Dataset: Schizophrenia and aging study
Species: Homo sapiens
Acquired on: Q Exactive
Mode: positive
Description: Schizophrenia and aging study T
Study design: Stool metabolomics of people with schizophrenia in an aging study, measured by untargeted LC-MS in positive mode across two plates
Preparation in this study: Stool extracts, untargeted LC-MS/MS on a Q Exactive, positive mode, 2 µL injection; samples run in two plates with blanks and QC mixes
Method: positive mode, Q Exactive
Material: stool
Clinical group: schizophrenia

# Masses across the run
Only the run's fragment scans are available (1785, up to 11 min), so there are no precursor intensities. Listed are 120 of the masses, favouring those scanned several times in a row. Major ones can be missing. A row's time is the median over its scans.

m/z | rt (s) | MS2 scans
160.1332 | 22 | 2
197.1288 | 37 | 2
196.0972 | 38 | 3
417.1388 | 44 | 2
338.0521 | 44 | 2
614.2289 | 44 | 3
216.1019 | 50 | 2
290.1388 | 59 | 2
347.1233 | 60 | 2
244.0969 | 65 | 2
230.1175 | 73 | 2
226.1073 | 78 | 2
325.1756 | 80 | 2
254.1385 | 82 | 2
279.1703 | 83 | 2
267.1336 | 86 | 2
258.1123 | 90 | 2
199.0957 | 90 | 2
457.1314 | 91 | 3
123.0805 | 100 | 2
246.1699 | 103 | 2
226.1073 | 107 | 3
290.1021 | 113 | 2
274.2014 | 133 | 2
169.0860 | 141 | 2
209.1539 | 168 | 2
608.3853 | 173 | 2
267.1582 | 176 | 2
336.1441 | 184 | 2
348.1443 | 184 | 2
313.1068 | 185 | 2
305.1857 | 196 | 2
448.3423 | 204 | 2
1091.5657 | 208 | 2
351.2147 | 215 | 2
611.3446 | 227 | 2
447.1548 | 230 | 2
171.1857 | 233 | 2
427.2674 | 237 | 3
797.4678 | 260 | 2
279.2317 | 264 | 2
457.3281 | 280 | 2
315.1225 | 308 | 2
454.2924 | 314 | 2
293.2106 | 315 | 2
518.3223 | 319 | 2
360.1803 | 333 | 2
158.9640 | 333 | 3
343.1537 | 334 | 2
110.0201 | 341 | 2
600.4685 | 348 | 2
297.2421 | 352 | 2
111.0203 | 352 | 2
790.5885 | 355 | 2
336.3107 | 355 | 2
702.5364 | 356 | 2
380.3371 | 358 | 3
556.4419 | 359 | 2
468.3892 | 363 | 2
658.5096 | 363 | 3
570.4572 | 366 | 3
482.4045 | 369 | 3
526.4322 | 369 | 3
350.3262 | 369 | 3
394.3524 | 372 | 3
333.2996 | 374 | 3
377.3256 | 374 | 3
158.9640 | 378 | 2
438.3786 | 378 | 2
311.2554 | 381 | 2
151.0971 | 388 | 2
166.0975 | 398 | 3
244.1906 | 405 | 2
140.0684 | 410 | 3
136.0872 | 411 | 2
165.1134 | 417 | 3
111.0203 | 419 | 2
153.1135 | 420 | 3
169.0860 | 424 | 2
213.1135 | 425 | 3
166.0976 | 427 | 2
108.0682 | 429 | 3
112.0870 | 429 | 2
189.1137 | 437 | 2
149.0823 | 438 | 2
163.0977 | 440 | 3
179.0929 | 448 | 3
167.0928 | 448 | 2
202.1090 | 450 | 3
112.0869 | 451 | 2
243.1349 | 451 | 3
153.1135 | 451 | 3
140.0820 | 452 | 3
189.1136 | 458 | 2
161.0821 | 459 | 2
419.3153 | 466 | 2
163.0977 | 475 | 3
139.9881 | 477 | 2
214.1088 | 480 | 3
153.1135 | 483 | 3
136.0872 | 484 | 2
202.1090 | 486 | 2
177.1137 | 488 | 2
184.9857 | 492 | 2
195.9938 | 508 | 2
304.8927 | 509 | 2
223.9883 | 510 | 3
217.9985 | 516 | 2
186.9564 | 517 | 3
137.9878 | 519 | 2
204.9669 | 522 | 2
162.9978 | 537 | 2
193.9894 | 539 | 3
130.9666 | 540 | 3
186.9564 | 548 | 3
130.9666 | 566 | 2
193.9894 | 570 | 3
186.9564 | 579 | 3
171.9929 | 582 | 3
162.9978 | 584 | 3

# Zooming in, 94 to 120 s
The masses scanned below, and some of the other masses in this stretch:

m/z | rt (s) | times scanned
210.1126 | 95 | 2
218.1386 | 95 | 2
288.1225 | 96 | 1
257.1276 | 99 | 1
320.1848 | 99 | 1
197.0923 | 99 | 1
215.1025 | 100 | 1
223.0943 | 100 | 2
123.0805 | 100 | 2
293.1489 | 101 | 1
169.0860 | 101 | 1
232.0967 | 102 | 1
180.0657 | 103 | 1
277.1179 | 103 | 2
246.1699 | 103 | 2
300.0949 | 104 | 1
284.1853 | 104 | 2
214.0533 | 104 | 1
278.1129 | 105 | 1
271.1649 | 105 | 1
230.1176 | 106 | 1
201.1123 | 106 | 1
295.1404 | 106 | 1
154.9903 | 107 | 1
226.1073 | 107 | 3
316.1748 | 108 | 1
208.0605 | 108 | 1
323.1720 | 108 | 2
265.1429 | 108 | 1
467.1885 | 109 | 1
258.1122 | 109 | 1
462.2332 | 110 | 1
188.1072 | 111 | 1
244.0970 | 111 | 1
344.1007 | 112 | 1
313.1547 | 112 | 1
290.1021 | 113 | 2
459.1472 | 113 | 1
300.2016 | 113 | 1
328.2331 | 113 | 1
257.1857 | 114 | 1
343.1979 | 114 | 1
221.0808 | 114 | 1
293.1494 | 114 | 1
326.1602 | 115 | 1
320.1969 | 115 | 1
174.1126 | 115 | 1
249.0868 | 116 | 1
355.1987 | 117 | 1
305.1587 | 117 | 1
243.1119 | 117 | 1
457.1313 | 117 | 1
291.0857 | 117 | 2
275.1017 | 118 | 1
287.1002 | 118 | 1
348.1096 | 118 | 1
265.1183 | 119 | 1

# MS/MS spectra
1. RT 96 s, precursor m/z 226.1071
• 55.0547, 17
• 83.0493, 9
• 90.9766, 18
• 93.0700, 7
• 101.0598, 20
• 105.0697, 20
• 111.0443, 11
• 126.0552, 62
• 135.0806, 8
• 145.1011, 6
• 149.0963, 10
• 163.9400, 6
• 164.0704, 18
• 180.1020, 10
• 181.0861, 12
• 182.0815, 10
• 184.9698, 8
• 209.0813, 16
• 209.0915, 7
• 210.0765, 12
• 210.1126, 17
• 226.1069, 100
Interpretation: Likely formula C11H15NO4 ([M+H]+, ion C11H16NO4+).
Peak formulas, by exact mass: 226.1069 C11H16NO4+ precursor; 210.0765 C10H12NO4+ (loss of CH4); 209.0813 C11H13O4+ (loss of NH3); 182.0815 C9H12NO3+ (loss of C2H4O); 181.0861 C10H13O3+ (loss of CH3NO); 180.1020 C10H14NO2+ (loss of CH2O2); 164.0704 C9H10NO2+ (loss of C2H6O2); 149.0963 C10H13O+ (loss of CH3NO3); 135.0806 C9H11O+ (loss of C2H5NO3); 126.0552 C6H8NO2+; 111.0443 C6H7O2+; 105.0697 C8H9+; 101.0598 C5H9O2+; 93.0700 C7H9+; 83.0493 C5H7O+; 55.0547 C4H7+

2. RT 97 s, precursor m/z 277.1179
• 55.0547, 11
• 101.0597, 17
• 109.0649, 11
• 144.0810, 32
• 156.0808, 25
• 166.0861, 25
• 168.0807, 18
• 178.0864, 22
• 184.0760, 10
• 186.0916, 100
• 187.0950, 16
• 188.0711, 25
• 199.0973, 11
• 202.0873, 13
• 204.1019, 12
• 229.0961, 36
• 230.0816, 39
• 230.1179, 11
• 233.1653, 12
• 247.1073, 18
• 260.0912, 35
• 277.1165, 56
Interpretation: Neutral losses: NH3 to 260.0912, CH2O to 247.1073, C2H5NO2 to 202.0873. Small ions: 156.0808 C11H10N+, 144.0810 C10H10N+, 109.0649 C7H9O+, 101.0597 C5H9O2+, 55.0547 C4H7+.

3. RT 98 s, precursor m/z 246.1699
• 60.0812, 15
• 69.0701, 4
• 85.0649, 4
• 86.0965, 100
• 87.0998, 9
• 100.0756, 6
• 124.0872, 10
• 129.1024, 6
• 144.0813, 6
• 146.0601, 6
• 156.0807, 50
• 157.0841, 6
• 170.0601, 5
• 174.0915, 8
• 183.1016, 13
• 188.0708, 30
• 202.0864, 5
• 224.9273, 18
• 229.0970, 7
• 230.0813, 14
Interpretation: Ion formula probably C12H24NO4+. Class: Carboxylic acids and derivatives.
Peak formulas, by exact mass: 183.1016 C10H15O3+; 144.0813 C10H10N+; 100.0756 C5H10NO+; 86.0965 C5H12N+; 85.0649 C5H9O+; 69.0701 C5H9+; 60.0812 C3H10N+

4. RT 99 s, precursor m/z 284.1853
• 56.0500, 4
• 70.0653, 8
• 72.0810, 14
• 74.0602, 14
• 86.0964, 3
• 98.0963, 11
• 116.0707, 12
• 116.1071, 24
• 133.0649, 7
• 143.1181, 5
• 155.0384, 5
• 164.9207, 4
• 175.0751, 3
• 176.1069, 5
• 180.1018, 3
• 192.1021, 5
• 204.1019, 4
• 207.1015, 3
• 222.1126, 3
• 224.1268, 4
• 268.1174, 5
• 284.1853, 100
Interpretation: The ion is C15H26NO4+.
Peak formulas, by exact mass: 284.1853 C15H26NO4+ precursor; 222.1126 C12H16NO3+; 207.1015 C12H15O3+; 204.1019 C12H14NO2+; 180.1018 C10H14NO2+; 133.0649 C9H9O+; 116.1071 C6H14NO+; 116.0707 C5H10NO2+; 98.0963 C6H12N+; 86.0964 C5H12N+; 74.0602 C3H8NO+; 72.0810 C4H10N+; 70.0653 C4H8N+; 56.0500 C3H6N+

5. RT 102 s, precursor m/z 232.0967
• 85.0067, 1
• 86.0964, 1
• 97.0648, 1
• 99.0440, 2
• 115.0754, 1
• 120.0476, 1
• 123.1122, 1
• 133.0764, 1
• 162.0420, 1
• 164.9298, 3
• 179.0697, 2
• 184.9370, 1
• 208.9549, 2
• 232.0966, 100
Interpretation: The ion is C13H14NO3+. This scan alone may not settle the call.

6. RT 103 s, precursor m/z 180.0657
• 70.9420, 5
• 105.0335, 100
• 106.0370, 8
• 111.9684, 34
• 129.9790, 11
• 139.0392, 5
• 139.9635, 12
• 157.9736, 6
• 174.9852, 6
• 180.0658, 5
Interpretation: The ion is C9H10NO3+. Class: Benzene and substituted derivatives.
Peak formulas, by exact mass: 180.0658 C9H10NO3+ precursor; 139.0392 C7H7O3+ (loss of C2H3N); 105.0335 C7H5O+ (loss of C2H5NO2)

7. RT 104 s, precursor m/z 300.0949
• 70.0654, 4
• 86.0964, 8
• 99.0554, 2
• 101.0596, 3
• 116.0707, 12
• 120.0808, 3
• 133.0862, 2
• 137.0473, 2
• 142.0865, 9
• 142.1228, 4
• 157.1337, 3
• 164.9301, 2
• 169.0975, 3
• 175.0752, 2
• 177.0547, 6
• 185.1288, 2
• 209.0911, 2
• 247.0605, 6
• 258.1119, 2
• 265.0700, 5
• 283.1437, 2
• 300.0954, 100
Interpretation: Likely formula C13H15N3O4 ([M+Na]+, ion C13H15N3NaO4+). Another ion of the same compound would help confirm this.
Peak formulas, by exact mass: 300.0954 C13H15N3NaO4+ precursor; 177.0547 C10H9O3+; 175.0752 C11H11O2+; 169.0975 C8H13N2O2+; 142.0865 C7H12NO2+; 137.0473 C7H7NO2+•; 120.0808 C8H10N+; 116.0707 C5H10NO2+; 101.0596 C5H9O2+; 99.0554 C4H7N2O+; 86.0964 C5H12N+; 70.0654 C4H8N+

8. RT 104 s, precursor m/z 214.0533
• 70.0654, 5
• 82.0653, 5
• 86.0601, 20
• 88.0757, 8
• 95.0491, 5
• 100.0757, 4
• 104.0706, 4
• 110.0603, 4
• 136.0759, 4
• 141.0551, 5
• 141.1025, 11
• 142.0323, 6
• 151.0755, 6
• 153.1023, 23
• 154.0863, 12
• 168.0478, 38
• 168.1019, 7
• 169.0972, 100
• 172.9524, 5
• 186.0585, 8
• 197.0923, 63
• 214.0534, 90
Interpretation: Ion formula probably C9H12NO3S+. This scan alone may not settle the call. Some main peaks are unassigned, so the spectrum may be mixed.

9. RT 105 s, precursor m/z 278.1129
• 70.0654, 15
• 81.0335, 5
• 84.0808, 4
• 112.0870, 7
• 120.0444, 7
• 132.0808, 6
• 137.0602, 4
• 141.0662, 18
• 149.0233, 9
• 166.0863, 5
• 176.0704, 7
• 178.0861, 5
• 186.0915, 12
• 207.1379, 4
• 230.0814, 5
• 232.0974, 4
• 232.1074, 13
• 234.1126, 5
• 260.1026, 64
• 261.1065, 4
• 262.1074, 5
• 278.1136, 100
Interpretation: Comes out with scan 7, and the two masses fit one molecule, C13H15N3O4, as [M+Na]+ there and [M+H]+ here. So this ion is probably C13H16N3O4+.
Peak formulas, by exact mass: 278.1136 C13H16N3O4+ precursor; 260.1026 C13H14N3O3+ (loss of H2O); 232.1074 C12H14N3O2+ (loss of CH2O2); 186.0915 C12H12NO+ (loss of CH4N2O3); 178.0861 C10H12NO2+; 176.0704 C10H10NO2+; 166.0863 C9H12NO2+; 149.0233 C8H5O3+; 141.0662 C6H9N2O2+; 137.0602 C8H9O2+; 132.0808 C9H10N+; 120.0444 C7H6NO+; 112.0870 C5H10N3+; 84.0808 C5H10N+; 81.0335 C5H5O+; 70.0654 C4H8N+

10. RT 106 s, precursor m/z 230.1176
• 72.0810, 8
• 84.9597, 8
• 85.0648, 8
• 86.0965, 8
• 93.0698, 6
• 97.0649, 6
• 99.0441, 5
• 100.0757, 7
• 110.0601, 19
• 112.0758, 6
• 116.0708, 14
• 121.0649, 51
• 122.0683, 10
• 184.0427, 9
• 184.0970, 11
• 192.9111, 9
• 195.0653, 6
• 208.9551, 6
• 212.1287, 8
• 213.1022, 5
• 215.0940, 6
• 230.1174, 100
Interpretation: The ion is C14H16NO2+.
Peak formulas, by exact mass: 230.1174 C14H16NO2+ precursor; 215.0940 C13H13NO2+•; 121.0649 C8H9O+; 116.0708 C5H10NO2+; 112.0758 C6H10NO+; 110.0601 C6H8NO+; 100.0757 C5H10NO+; 99.0441 C5H7O2+; 97.0649 C6H9O+; 93.0698 C7H9+; 85.0648 C5H9O+; 72.0810 C4H10N+

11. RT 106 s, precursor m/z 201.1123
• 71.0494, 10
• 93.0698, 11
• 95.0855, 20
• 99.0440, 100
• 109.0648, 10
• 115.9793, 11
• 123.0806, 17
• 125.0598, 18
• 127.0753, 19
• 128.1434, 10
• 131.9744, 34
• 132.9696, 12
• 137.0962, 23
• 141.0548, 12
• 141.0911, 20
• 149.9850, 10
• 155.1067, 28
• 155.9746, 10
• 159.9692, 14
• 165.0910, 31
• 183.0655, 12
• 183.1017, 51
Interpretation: Likely formula C10H16O4 ([M+H]+, ion C10H17O4+).
Peak formulas, by exact mass: 183.1017 C10H15O3+ (loss of H2O); 165.0910 C10H13O2+ (loss of 2 H2O); 155.1067 C9H15O2+ (loss of CH2O2); 141.0911 C8H13O2+ (loss of C2H4O2); 141.0548 C7H9O3+ (loss of C3H8O); 137.0962 C9H13O+ (loss of CH2O2 + H2O); 127.0753 C7H11O2+ (loss of C3H6O2); 125.0598 C7H9O2+ (loss of C3H8O2); 123.0806 C8H11O+ (loss of C2H6O3); 109.0648 C7H9O+ (loss of C3H8O3); 99.0440 C5H7O2+; 95.0855 C7H11+; 93.0698 C7H9+; 71.0494 C4H7O+
Structure candidates for C10H16O4 [M+H]+, most likely first: 0.31 6,9-dioxo-decanoic acid, CC(=O)CCC(=O)CCCCC(=O)O; 0.69 something else

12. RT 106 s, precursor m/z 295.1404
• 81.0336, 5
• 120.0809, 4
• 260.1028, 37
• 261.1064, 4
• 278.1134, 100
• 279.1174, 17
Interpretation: Elutes with scan 7, and the two masses fit one molecule, C13H15N3O4, as [M+Na]+ there and [M+NH4]+ here. So this ion is probably C13H19N4O4+.
Peak formulas, by exact mass: 278.1134 C13H16N3O4+ (loss of NH3); 260.1028 C13H14N3O3+ (loss of H2O + NH3); 120.0809 C8H10N+; 81.0336 C5H5O+

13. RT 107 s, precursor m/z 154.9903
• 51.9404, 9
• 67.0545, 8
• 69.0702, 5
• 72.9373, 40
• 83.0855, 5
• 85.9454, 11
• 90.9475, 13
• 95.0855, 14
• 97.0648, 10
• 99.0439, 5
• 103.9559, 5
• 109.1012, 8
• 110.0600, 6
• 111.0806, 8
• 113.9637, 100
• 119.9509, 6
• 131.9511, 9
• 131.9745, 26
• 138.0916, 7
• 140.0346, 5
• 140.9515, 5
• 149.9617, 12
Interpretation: Reads as inorganic or metal-containing ion.

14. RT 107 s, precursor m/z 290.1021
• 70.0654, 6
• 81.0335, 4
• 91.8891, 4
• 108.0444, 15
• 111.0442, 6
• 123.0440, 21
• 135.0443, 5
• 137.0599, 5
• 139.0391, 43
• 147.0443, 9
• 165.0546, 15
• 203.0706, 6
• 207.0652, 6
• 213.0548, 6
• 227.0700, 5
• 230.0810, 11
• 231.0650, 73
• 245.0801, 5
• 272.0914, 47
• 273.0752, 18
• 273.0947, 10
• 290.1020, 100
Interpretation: The ion is C15H16NO5+.
Peak formulas, by exact mass: 290.1020 C15H16NO5+ precursor; 273.0752 C15H13O5+ (loss of NH3); 272.0914 C15H14NO4+ (loss of H2O); 245.0801 C14H13O4+ (loss of CH3NO); 231.0650 C13H11O4+ (loss of C2H5NO); 230.0810 C13H12NO3+ (loss of C2H4O2); 227.0700 C14H11O3+ (loss of CH5NO2); 213.0548 C13H9O3+ (loss of C2H7NO2); 207.0652 C11H11O4+ (loss of C4H5NO); 203.0706 C12H11O3+ (loss of C3H5NO2); 165.0546 C9H9O3+; 147.0443 C9H7O2+; 139.0391 C7H7O3+; 137.0599 C8H9O2+; 135.0443 C8H7O2+; 123.0440 C7H7O2+; 111.0442 C6H7O2+; 108.0444 C6H6NO+; 81.0335 C5H5O+; 70.0654 C4H8N+

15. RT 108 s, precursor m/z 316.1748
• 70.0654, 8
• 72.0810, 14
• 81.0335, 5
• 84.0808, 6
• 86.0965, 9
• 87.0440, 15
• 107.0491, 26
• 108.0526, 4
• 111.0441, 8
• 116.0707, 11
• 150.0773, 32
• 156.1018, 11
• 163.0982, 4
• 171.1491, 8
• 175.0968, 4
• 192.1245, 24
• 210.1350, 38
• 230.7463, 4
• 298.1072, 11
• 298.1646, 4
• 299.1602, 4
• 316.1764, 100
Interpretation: Neutral losses: H2O to 298.1646. Small ions: 171.1491 C9H19N2O+, 163.0982 C8H11N4+, 156.1018 C8H14NO2+, 150.0773 C6H8N5+, 116.0707 C5H10NO2+, 111.0441 C6H7O2+, 107.0491 C7H7O+, 87.0440 C4H7O2+, 86.0965 C5H12N+, 84.0808 C5H10N+, 81.0335 C5H5O+, 72.0810 C4H10N+, 70.0654 C4H8N+. Often a marker: 86.0965 (leucine or isoleucine immonium), 70.0654 (proline immonium); isomers are possible.

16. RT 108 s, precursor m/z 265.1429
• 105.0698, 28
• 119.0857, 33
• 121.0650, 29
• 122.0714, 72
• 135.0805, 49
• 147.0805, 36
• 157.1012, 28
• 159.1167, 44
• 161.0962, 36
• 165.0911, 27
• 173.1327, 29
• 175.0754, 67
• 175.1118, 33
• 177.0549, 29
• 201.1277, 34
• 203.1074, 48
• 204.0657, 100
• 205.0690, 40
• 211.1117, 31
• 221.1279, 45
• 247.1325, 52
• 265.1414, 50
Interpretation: Neutral losses: H2O to 247.1325, 3 H2O to 211.1117, CH2O2 + H2O to 201.1277, C6H10O4 to 119.0857. Small ions: 173.1327 C13H17+, 159.1167 C12H15+, 157.1012 C12H13+, 135.0805 C9H11O+, 122.0714 C6H8N3+, 121.0650 C8H9O+, 119.0857 C9H11+, 105.0698 C8H9+.

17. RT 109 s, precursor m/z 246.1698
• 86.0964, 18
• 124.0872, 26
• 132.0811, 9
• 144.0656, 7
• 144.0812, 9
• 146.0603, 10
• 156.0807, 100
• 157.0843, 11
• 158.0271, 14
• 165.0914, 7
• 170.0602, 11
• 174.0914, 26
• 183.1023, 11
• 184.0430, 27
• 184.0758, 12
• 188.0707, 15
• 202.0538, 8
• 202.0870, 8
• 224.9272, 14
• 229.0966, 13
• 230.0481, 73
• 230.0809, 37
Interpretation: The ion is C12H24NO4+. This scan alone may not settle the call. Some main peaks are unassigned, so the spectrum may be mixed.

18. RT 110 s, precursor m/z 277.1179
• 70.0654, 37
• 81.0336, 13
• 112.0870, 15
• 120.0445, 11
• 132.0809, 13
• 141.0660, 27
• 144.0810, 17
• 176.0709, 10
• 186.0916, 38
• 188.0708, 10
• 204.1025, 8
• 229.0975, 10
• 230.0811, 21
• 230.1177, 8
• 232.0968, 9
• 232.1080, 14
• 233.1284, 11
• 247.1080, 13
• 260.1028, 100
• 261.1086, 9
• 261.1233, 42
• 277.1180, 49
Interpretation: Ion formula probably C14H17N2O4+.
Peak formulas, by exact mass: 277.1180 C14H17N2O4+ precursor; 247.1080 C13H15N2O3+ (loss of CH2O); 233.1284 C13H17N2O2+ (loss of CO2); 232.0968 C13H14NO3+ (loss of CH3NO); 230.0811 C13H12NO3+ (loss of CH5NO); 229.0975 C13H13N2O2+ (loss of CH4O2); 204.1025 C12H14NO2+ (loss of C2H3NO2); 188.0708 C11H10NO2+ (loss of C3H7NO2); 186.0916 C12H12NO+ (loss of C2H5NO3); 176.0709 C10H10NO2+; 144.0810 C10H10N+; 141.0660 C6H9N2O2+; 132.0809 C9H10N+; 120.0445 C7H6NO+; 81.0336 C5H5O+; 70.0654 C4H8N+

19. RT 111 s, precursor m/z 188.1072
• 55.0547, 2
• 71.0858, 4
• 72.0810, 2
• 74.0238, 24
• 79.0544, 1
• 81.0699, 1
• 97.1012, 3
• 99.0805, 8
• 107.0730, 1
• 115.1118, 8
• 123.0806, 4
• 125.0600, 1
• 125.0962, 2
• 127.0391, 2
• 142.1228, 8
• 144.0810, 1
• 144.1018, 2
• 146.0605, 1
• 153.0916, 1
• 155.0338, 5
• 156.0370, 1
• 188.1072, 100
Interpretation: Small ions: 81.0699 C6H9+, 55.0547 C4H7+.

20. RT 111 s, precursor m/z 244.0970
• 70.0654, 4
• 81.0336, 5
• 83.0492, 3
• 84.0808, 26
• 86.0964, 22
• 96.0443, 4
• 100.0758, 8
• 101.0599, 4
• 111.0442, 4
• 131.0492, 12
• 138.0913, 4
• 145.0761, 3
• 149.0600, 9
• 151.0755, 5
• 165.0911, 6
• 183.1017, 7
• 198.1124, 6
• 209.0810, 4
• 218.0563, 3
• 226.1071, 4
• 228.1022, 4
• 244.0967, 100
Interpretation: Tentative formulas, best first: C14H14NO3+ 0.50. The first would be C14H13NO3 as [M+H]+. Under C14H14NO3+: fragment formulas: 151.0755 C9H11O2+, 149.0600 C9H9O2+, 131.0492 C9H7O+, 111.0442 C6H7O2+, 101.0599 C5H9O2+, 96.0443 C5H6NO+, 83.0492 C5H7O+, 81.0336 C5H5O+, 70.0654 C4H8N+.

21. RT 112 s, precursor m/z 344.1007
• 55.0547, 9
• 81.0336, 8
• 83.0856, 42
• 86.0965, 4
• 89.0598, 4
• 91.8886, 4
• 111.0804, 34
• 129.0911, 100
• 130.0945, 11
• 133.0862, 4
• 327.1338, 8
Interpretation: Small ions: 129.0911 C7H13O2+, 111.0804 C7H11O+, 83.0856 C6H11+, 81.0336 C5H5O+, 55.0547 C4H7+. Tentative formulas, best first: C14H19ClN3O5+ 0.30.

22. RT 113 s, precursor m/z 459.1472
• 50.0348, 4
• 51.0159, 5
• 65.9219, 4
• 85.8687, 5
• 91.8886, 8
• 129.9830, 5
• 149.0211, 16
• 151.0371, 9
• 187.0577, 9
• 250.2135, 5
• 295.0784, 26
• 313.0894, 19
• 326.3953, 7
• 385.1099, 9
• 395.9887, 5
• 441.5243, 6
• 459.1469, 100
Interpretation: Ion formula probably C18H28NaO12+.
Peak formulas, by exact mass: 459.1469 C18H28NaO12+ precursor; 385.1099 C15H22NaO10+ (loss of C3H6O2); 313.0894 C12H18NaO8+; 295.0784 C12H16NaO7+; 187.0577 C6H12NaO5+; 151.0371 C6H8NaO3+; 149.0211 C6H6NaO3+

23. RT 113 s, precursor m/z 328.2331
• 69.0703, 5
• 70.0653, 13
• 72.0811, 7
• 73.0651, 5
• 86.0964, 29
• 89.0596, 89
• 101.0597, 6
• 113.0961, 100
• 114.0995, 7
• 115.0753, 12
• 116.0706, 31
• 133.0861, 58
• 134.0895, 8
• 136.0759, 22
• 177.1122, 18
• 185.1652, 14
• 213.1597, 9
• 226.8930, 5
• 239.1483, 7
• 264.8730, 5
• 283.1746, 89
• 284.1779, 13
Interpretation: Ion formula probably C14H34NO7+. Class: Organooxygen compounds. This scan alone may not settle the call.
Peak formulas, by exact mass: 283.1746 C12H27O7+ (loss of C2H7N); 239.1483 C10H23O6+ (loss of C4H11NO); 177.1122 C8H17O4+; 133.0861 C6H13O3+; 115.0753 C6H11O2+; 113.0961 C7H13O+; 101.0597 C5H9O2+; 89.0596 C4H9O2+; 73.0651 C4H9O+; 69.0703 C5H9+

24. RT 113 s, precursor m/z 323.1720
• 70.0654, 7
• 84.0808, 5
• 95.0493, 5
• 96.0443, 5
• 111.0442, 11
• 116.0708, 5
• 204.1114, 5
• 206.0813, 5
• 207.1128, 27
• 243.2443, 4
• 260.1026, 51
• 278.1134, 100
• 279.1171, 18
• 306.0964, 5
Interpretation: Neutral losses: C2H7N to 278.1134. Small ions: 116.0708 C5H10NO2+, 111.0442 C6H7O2+, 96.0443 C5H6NO+, 70.0654 C4H8N+.

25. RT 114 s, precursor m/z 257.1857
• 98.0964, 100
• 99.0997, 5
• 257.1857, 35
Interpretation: Likely formula C13H24N2O3 ([M+H]+, ion C13H25N2O3+). Class: Carboxylic acids and derivatives.
Peak formulas, by exact mass: 257.1857 C13H25N2O3+ precursor; 98.0964 C6H12N+

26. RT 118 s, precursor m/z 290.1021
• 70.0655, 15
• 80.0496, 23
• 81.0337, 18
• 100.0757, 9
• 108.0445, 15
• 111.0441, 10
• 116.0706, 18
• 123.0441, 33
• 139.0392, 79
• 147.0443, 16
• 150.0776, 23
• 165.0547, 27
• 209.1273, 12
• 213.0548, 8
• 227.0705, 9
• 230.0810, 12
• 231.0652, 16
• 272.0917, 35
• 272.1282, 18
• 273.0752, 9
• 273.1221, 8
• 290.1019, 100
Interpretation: The ion is C15H16NO5+.
Peak formulas, by exact mass: 290.1019 C15H16NO5+ precursor; 273.0752 C15H13O5+ (loss of NH3); 272.0917 C15H14NO4+ (loss of H2O); 231.0652 C13H11O4+ (loss of C2H5NO); 230.0810 C13H12NO3+ (loss of C2H4O2); 227.0705 C14H11O3+ (loss of CH5NO2); 213.0548 C13H9O3+ (loss of C2H7NO2); 165.0547 C9H9O3+; 147.0443 C9H7O2+; 139.0392 C7H7O3+; 123.0441 C7H7O2+; 116.0706 C5H10NO2+; 111.0441 C6H7O2+; 108.0445 C6H6NO+; 100.0757 C5H10NO+; 81.0337 C5H5O+; 80.0496 C5H6N+; 70.0655 C4H8N+
Structure candidates for C15H15NO5 [M+H]+, most likely first: 0.21 NC1Cc2c(O)cc(O)cc2OC1c1ccc(O)c(O)c1; 0.07 Oc1cc(O)c2c(c1)NC(c1ccc(O)c(O)c1)C(O)C2; 0.04 Nc1cc(O)c2c(c1)OC(c1ccc(O)c(O)c1)C(O)C2; 0.68 something else

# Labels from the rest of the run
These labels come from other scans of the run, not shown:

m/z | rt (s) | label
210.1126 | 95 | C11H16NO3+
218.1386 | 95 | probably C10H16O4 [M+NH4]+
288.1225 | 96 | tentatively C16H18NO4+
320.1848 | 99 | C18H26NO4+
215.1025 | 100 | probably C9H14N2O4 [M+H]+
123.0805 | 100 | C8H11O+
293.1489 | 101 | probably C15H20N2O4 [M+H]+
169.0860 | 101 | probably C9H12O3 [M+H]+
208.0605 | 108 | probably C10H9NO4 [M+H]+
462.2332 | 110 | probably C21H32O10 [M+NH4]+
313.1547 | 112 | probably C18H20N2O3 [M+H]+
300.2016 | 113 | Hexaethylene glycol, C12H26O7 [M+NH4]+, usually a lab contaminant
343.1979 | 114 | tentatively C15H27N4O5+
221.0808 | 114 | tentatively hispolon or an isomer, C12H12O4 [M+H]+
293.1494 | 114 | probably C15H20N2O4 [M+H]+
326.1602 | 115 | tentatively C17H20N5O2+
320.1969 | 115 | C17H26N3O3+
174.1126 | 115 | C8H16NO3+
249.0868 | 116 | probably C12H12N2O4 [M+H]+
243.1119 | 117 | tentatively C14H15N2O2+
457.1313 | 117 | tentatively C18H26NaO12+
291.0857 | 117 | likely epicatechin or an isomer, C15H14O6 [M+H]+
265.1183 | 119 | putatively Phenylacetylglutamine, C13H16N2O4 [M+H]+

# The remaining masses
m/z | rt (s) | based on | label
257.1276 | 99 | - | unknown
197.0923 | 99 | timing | probably [M+H-H2O]+ of the molecule that gives 215.1025 (C9H14N2O4)
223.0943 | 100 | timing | probably [M+Na]+ of the molecule that gives 218.1386 (C10H16O4)
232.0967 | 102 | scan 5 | probably C13H14NO3+
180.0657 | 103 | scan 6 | C9H10NO3+
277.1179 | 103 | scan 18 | tentatively C14H17N2O4+
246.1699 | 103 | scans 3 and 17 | tentatively C12H24NO4+
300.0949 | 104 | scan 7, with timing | probably [M+Na]+ of the molecule that gives 295.1404 (C13H15N3O4)
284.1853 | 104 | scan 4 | C15H26NO4+
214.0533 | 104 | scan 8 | tentatively C9H12NO3S+ (the spectrum may be mixed)
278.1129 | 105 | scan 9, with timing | probably [M+H]+ of the molecule that gives 295.1404 (C13H15N3O4)
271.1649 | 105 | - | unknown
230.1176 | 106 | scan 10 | C14H16NO2+
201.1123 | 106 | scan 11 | probably C10H16O4 [M+H]+
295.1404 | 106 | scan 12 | probably C13H15N3O4 [M+NH4]+
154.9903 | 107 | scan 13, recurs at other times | probably an inorganic or metal-containing ion (perhaps background, or a peak's tail)
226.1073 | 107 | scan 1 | probably C11H15NO4 [M+H]+
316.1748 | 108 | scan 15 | unknown
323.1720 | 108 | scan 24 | unknown
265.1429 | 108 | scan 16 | unknown
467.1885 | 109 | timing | probably [M+Na]+ of the molecule that gives 462.2332 (C21H32O10)
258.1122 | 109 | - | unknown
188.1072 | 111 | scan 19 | unknown
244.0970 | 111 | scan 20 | unknown
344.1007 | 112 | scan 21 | unknown
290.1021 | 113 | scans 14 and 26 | C15H16NO5+
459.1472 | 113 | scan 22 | tentatively C18H28NaO12+
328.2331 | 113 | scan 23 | tentatively C14H34NO7+
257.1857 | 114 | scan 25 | probably C13H24N2O3 [M+H]+
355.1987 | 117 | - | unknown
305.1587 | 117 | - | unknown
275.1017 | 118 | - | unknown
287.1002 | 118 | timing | probably [M+Na]+ of the molecule that gives 265.1183 (putatively Phenylacetylglutamine)
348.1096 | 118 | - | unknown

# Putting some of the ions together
- At 95 s, 2 masses probably come from one molecule, C10H16O4: 218.1386 [M+NH4]+ and 223.0943 [M+Na]+.
- At 100 s, 2 masses probably come from one molecule, C9H14N2O4: 215.1025 [M+H]+ and 197.0923 [M+H-H2O]+.
- At 106 s, 3 masses probably come from one molecule, C13H15N3O4: 295.1404 [M+NH4]+, 278.1129 [M+H]+ and 300.0949 [M+Na]+.
- At 110 s, 2 masses probably come from one molecule, C21H32O10: 462.2332 [M+NH4]+ and 467.1885 [M+Na]+.
- At 119 s, 2 masses probably come from one molecule, putatively Phenylacetylglutamine (C13H16N2O4): 265.1183 [M+H]+ and 287.1002 [M+Na]+.